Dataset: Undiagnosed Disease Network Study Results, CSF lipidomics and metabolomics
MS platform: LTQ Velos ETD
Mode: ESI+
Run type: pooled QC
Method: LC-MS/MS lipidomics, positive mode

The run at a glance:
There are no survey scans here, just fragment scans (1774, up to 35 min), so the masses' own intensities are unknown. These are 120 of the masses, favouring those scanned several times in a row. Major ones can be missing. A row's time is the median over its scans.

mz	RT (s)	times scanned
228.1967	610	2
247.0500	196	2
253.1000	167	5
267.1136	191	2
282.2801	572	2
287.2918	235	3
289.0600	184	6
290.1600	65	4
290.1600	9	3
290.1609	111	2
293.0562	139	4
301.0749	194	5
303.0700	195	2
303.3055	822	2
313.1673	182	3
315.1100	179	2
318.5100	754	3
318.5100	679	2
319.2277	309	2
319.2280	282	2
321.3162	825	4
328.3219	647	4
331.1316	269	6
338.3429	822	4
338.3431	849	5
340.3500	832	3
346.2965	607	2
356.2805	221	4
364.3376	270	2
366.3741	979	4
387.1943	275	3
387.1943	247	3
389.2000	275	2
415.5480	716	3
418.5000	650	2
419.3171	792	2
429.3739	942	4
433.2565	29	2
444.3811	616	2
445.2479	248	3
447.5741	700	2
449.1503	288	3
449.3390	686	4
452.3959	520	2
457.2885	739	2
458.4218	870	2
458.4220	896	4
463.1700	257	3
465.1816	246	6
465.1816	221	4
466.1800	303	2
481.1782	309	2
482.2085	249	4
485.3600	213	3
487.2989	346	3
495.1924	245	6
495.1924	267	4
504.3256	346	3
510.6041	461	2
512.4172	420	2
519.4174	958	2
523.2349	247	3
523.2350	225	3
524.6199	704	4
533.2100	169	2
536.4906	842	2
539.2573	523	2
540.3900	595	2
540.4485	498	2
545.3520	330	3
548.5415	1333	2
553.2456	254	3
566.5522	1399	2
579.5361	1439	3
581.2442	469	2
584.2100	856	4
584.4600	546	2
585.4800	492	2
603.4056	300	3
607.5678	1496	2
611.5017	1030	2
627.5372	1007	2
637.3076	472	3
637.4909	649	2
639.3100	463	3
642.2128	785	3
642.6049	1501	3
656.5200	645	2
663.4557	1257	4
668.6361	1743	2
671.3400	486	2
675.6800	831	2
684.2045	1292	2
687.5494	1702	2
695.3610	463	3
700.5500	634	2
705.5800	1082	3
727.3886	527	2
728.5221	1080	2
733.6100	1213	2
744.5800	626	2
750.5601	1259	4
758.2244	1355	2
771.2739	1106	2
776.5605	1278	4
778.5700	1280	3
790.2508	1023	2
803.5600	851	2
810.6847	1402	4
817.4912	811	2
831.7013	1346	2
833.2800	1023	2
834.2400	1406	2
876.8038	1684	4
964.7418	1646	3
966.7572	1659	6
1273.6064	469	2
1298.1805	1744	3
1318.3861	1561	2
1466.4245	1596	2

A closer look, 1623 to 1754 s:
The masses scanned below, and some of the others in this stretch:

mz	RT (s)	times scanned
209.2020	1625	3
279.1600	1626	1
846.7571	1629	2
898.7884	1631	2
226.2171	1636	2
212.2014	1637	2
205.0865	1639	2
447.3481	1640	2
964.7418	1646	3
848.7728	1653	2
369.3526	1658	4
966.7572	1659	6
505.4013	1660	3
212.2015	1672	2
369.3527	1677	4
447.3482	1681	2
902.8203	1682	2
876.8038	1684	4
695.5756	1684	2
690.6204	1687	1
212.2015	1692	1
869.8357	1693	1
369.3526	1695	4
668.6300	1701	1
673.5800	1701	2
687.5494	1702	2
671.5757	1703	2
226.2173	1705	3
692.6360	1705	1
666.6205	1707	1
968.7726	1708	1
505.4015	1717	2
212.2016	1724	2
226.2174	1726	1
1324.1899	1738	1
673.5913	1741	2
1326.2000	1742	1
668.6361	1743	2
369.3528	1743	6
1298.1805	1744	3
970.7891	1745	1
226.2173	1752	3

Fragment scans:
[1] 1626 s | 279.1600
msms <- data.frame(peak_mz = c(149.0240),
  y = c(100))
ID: Likely formula C16H22O4 ([M+H]+, ion C16H23O4+). Confidence 0.90.
Possible structures for C16H22O4 [M+H]+ (probability):
  Dibutyl phthalate, CCCCOC(=O)c1ccccc1C(=O)OCCCC, p=0.35
  Diisobutyl phthalate, CC(C)COC(=O)c1ccccc1C(=O)OCC(C)C, p=0.07
  Octyl hydrogen phthalate, CCCCCCCCOC(=O)c1ccccc1C(=O)O, p=0.06
  not listed, p=0.52

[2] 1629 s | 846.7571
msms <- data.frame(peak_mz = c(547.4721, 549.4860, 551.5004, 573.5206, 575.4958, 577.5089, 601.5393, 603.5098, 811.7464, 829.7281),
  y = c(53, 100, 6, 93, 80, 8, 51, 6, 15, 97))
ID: Ion formula probably C53H100NO6+. This scan alone may not settle the call.

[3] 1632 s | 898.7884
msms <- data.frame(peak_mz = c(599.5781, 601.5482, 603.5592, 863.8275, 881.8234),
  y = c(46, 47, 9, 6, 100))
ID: Composition C57H104NO6+; not identified further. This scan alone may not settle the call. Some main peaks are unassigned, so the spectrum may be mixed.

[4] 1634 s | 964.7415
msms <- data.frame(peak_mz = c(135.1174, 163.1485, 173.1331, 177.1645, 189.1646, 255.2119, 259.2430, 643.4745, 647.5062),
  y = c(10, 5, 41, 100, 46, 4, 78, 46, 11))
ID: Assigned product ions: 259.2430 C19H31+, 177.1645 C13H21+. Ion formula probably C63H98NO6+. Confidence 0.51.

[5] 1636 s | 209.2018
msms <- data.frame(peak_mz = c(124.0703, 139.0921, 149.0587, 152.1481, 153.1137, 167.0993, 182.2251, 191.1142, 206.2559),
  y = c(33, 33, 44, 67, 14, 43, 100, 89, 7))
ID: Ion formula probably C13H25N2+. This scan alone may not settle the call.

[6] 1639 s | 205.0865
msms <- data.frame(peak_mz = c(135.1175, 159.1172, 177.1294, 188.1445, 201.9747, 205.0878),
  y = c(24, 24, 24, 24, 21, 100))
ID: Ion formula probably C12H13O3+. This scan alone may not settle the call.

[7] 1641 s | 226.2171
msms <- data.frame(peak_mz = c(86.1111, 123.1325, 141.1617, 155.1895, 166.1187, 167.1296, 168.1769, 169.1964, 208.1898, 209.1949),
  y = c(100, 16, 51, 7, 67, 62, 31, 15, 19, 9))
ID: Ion formula probably C14H28NO+. This scan alone may not settle the call.

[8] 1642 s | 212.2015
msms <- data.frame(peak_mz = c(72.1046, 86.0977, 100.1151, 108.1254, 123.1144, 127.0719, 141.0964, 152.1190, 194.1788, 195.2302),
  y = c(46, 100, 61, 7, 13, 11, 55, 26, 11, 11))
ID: Ion formula probably C13H26NO+.

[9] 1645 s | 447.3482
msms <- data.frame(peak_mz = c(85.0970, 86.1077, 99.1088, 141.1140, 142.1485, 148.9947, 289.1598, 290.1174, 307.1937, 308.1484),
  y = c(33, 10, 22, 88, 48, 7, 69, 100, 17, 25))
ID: Ion formula probably C28H47O4+. This scan alone may not settle the call. Some main peaks are unassigned, so the spectrum may be mixed.

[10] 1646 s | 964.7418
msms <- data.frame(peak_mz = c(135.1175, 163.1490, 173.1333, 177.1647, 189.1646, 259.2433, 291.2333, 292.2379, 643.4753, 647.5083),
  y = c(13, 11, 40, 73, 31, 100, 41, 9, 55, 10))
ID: Fragments: 643.4753 C43H63O4+, 291.2333 C19H31O2+, 259.2433 C19H31+, 189.1646 C14H21+, 177.1647 C13H21+, 173.1333 C13H17+. Ion formula probably C63H98NO6+. Confidence 0.51.

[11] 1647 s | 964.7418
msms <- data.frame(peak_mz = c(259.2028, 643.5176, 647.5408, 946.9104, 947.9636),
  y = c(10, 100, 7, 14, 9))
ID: Ion formula probably C63H98NO6+. Confidence 0.51.

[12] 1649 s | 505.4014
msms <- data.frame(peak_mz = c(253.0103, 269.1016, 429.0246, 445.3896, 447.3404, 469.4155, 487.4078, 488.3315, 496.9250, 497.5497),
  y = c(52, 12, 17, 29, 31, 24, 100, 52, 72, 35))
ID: Ion formula probably C30H53N2O4+. This scan alone may not settle the call.

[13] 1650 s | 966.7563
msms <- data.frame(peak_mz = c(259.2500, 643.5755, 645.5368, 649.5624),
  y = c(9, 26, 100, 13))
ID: Ion formula probably C63H100NO6+. This scan alone may not settle the call. Confidence 0.76.

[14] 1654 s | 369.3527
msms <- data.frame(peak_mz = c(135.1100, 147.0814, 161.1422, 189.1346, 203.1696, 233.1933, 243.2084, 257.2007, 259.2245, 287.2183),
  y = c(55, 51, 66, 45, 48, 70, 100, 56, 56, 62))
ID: Not annotated.

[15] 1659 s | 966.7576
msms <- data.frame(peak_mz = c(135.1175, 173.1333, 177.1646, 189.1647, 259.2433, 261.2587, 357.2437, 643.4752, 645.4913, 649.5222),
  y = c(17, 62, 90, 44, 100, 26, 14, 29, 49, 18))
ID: Likely formula C63H96O6 ([M+NH4]+, ion C63H100NO6+). Confidence 0.77.

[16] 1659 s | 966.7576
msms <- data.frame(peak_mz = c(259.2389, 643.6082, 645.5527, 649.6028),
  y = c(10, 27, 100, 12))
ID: Ion formula probably C63H100NO6+. Confidence 0.74.

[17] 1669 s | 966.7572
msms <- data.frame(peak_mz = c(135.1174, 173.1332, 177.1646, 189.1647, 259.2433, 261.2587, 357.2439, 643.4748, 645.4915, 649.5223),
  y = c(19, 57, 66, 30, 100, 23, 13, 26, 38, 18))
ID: Likely formula C63H96O6 ([M+NH4]+, ion C63H100NO6+). Confidence 0.77.

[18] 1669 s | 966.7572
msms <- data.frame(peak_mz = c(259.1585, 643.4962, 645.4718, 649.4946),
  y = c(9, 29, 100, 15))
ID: Ion formula probably C63H100NO6+.

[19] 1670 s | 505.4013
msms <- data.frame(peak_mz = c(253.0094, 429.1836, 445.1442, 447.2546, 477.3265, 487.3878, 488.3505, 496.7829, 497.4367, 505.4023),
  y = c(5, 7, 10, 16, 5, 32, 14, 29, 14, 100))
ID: Ion formula probably C30H53N2O4+. This scan alone may not settle the call.

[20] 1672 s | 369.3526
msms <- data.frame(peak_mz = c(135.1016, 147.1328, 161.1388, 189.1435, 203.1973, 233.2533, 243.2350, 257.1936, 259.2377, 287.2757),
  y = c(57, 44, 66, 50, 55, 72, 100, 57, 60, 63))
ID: Composition C27H45+; not identified further. This scan alone may not settle the call. Some main peaks are unassigned, so the spectrum may be mixed.

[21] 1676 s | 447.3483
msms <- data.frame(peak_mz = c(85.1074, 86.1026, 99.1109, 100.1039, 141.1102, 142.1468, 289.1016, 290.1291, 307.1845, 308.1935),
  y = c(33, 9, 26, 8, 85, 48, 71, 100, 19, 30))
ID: Ion formula probably C28H47O4+. This scan alone may not settle the call. Some main peaks are unassigned, so the spectrum may be mixed.

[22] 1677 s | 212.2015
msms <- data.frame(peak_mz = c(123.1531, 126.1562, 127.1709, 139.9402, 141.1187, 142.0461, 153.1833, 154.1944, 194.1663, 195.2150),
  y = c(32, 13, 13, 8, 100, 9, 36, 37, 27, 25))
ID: Ion formula probably C13H26NO+. This scan alone may not settle the call.

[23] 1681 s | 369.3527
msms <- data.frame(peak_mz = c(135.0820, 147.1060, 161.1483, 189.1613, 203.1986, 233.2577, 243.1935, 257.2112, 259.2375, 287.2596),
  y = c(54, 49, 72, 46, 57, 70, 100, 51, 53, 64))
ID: Ion formula probably C27H45+. This scan alone may not settle the call. Some main peaks are unassigned, so the spectrum may be mixed.

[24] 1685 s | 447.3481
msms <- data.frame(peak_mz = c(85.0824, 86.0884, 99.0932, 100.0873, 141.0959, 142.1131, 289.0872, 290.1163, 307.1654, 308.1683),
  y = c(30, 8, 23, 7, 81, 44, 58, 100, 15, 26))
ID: Ion formula probably C28H47O4+. This scan alone may not settle the call. Some main peaks are unassigned, so the spectrum may be mixed.

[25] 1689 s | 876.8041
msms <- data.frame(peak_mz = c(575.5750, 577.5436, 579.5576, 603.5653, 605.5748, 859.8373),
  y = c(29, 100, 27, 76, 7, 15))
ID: Composition C55H106NO6+; not identified further. This scan alone may not settle the call.

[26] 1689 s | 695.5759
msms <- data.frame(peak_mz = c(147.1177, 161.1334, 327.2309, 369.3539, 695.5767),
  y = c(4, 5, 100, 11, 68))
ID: Fragment formulas: 369.3539 C27H45+, 327.2309 C20H32NaO2+. Probably CE 20:4, C47H76O2, as [M+Na]+. Confidence 0.80.

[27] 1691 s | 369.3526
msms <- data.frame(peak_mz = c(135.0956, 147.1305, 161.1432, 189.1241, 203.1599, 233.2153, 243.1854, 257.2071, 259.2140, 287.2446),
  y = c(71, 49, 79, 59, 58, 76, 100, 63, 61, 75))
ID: Ion formula probably C27H45+. This scan alone may not settle the call. Some main peaks are unassigned, so the spectrum may be mixed.

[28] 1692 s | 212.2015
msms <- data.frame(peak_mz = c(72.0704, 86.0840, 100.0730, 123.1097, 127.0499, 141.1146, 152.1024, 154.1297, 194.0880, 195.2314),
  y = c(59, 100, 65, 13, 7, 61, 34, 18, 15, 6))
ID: Ion formula probably C13H26NO+.

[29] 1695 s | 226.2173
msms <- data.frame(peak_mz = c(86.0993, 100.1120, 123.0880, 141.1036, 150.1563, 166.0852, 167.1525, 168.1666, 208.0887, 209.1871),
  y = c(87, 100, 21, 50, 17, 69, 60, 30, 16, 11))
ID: Ion formula probably C14H28NO+.

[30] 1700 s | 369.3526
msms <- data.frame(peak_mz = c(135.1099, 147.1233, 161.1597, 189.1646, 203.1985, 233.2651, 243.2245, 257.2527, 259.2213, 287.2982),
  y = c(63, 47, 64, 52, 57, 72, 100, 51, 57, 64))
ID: Ion formula probably C27H45+. This scan alone may not settle the call. Some main peaks are unassigned, so the spectrum may be mixed.

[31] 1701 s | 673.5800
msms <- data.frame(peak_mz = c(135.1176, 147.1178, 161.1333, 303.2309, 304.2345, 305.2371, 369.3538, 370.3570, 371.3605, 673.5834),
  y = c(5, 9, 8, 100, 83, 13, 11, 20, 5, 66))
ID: Low-mass fragments fit 161.1333 C12H17+, 147.1178 C11H15+.

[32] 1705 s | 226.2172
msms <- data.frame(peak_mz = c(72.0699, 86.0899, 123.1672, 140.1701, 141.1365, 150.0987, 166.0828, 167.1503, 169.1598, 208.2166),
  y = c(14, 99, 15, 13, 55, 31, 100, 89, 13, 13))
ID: Ion formula probably C14H28NO+. This scan alone may not settle the call.

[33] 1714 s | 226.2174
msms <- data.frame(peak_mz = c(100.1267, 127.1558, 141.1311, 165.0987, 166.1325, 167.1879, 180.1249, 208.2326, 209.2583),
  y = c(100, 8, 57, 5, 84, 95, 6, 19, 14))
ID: Ion formula probably C14H28NO+. This scan alone may not settle the call.

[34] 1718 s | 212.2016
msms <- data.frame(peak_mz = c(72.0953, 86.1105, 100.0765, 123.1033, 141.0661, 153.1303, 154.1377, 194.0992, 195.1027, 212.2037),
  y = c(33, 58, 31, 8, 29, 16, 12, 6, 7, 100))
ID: Low-mass fragments fit 100.0765 C5H10NO+.

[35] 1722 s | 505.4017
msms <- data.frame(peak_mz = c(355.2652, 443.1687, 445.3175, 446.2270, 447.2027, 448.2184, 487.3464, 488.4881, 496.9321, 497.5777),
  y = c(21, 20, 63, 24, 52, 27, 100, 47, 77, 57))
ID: Ion formula probably C30H53N2O4+. This scan alone may not settle the call.

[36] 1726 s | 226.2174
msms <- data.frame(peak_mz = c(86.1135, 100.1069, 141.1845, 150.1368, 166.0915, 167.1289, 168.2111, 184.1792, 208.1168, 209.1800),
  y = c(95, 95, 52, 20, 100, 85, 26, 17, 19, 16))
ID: Ion formula probably C14H28NO+. This scan alone may not settle the call.

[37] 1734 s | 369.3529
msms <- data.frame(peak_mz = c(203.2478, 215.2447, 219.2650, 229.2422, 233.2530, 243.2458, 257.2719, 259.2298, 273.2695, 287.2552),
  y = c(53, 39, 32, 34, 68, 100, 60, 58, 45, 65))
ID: Ion formula probably C27H45+. This scan alone may not settle the call. Some main peaks are unassigned, so the spectrum may be mixed.

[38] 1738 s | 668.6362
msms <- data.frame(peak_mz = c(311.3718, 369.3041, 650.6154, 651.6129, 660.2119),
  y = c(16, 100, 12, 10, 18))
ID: Ion formula probably C45H82NO2+. Confidence 0.59.

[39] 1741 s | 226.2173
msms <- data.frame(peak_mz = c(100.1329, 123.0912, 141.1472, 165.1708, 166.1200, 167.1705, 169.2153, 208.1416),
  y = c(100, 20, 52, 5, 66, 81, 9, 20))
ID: Ion formula probably C14H28NO+. This scan alone may not settle the call.

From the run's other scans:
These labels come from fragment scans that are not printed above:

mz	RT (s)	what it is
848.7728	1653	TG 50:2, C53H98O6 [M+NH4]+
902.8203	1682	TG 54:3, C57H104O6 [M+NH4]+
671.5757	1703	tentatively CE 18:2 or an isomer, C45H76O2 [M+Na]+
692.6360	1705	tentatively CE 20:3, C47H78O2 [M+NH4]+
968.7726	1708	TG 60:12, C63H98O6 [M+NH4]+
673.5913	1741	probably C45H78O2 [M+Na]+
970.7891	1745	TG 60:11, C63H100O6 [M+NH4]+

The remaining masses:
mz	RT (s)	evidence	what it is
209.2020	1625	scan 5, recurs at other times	tentatively C13H25N2+ (perhaps background, or a peak's tail)
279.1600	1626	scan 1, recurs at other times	probably C16H22O4 [M+H]+ (perhaps background, or a peak's tail)
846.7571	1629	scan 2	tentatively C53H100NO6+
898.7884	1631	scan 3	probably C57H104NO6+ (the spectrum may be mixed)
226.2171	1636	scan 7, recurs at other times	tentatively C14H28NO+ (perhaps background, or a peak's tail)
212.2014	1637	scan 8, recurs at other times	tentatively C13H26NO+ (perhaps background, or a peak's tail)
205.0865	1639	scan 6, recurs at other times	tentatively C12H13O3+ (perhaps background, or a peak's tail)
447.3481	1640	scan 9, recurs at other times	tentatively C28H47O4+ (the spectrum may be mixed) (perhaps background, or a peak's tail)
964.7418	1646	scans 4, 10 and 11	tentatively C63H98NO6+
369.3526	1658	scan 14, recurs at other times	unknown (perhaps background, or a peak's tail)
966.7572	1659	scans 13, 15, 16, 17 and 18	probably C63H96O6 [M+NH4]+
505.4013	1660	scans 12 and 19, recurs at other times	tentatively C30H53N2O4+ (perhaps background, or a peak's tail)
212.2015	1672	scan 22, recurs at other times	tentatively C13H26NO+ (perhaps background, or a peak's tail)
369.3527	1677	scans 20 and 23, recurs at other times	probably C27H45+ (the spectrum may be mixed) (perhaps background, or a peak's tail)
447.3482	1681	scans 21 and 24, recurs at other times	tentatively C28H47O4+ (the spectrum may be mixed) (perhaps background, or a peak's tail)
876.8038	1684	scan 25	probably C55H106NO6+
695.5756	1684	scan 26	likely CE 20:4, C47H76O2 [M+Na]+
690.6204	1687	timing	probably [M+NH4]+ of the molecule that gives 695.5756 (likely CE 20:4)
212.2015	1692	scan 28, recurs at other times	tentatively C13H26NO+ (perhaps background, or a peak's tail)
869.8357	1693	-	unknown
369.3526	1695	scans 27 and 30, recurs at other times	tentatively C27H45+ (the spectrum may be mixed) (perhaps background, or a peak's tail)
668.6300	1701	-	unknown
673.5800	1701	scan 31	unknown
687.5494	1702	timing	probably [M+K]+ of the molecule that gives 671.5757 (tentatively CE 18:2 or an isomer)
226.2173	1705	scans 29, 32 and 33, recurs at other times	tentatively C14H28NO+ (perhaps background, or a peak's tail)
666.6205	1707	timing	probably [M+NH4]+ of the molecule that gives 671.5757 (tentatively CE 18:2 or an isomer)
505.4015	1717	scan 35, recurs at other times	tentatively C30H53N2O4+ (perhaps background, or a peak's tail)
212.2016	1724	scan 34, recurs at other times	unknown (perhaps background, or a peak's tail)
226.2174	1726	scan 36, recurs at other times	tentatively C14H28NO+ (perhaps background, or a peak's tail)
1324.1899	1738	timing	probably [2M+Na]+ of the molecule that gives 673.5913 (C45H78O2)
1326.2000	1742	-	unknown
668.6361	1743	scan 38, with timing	probably [M+NH4]+ of the molecule that gives 673.5913 (C45H78O2)
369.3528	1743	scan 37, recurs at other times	tentatively C27H45+ (the spectrum may be mixed) (perhaps background, or a peak's tail)
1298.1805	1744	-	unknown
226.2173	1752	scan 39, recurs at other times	tentatively C14H28NO+ (perhaps background, or a peak's tail)

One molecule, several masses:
- At 1684 s, 2 masses probably come from one molecule, likely CE 20:4 (C47H76O2): 695.5756 [M+Na]+ and 690.6204 [M+NH4]+.
- At 1703 s, 3 masses probably come from one molecule, tentatively CE 18:2 or an isomer (C45H76O2): 671.5757 [M+Na]+, 666.6205 [M+NH4]+ and 687.5494 [M+K]+.
- At 1741 s, 3 masses probably come from one molecule, C45H78O2: 673.5913 [M+Na]+, 668.6361 [M+NH4]+ and 1324.1899 [2M+Na]+.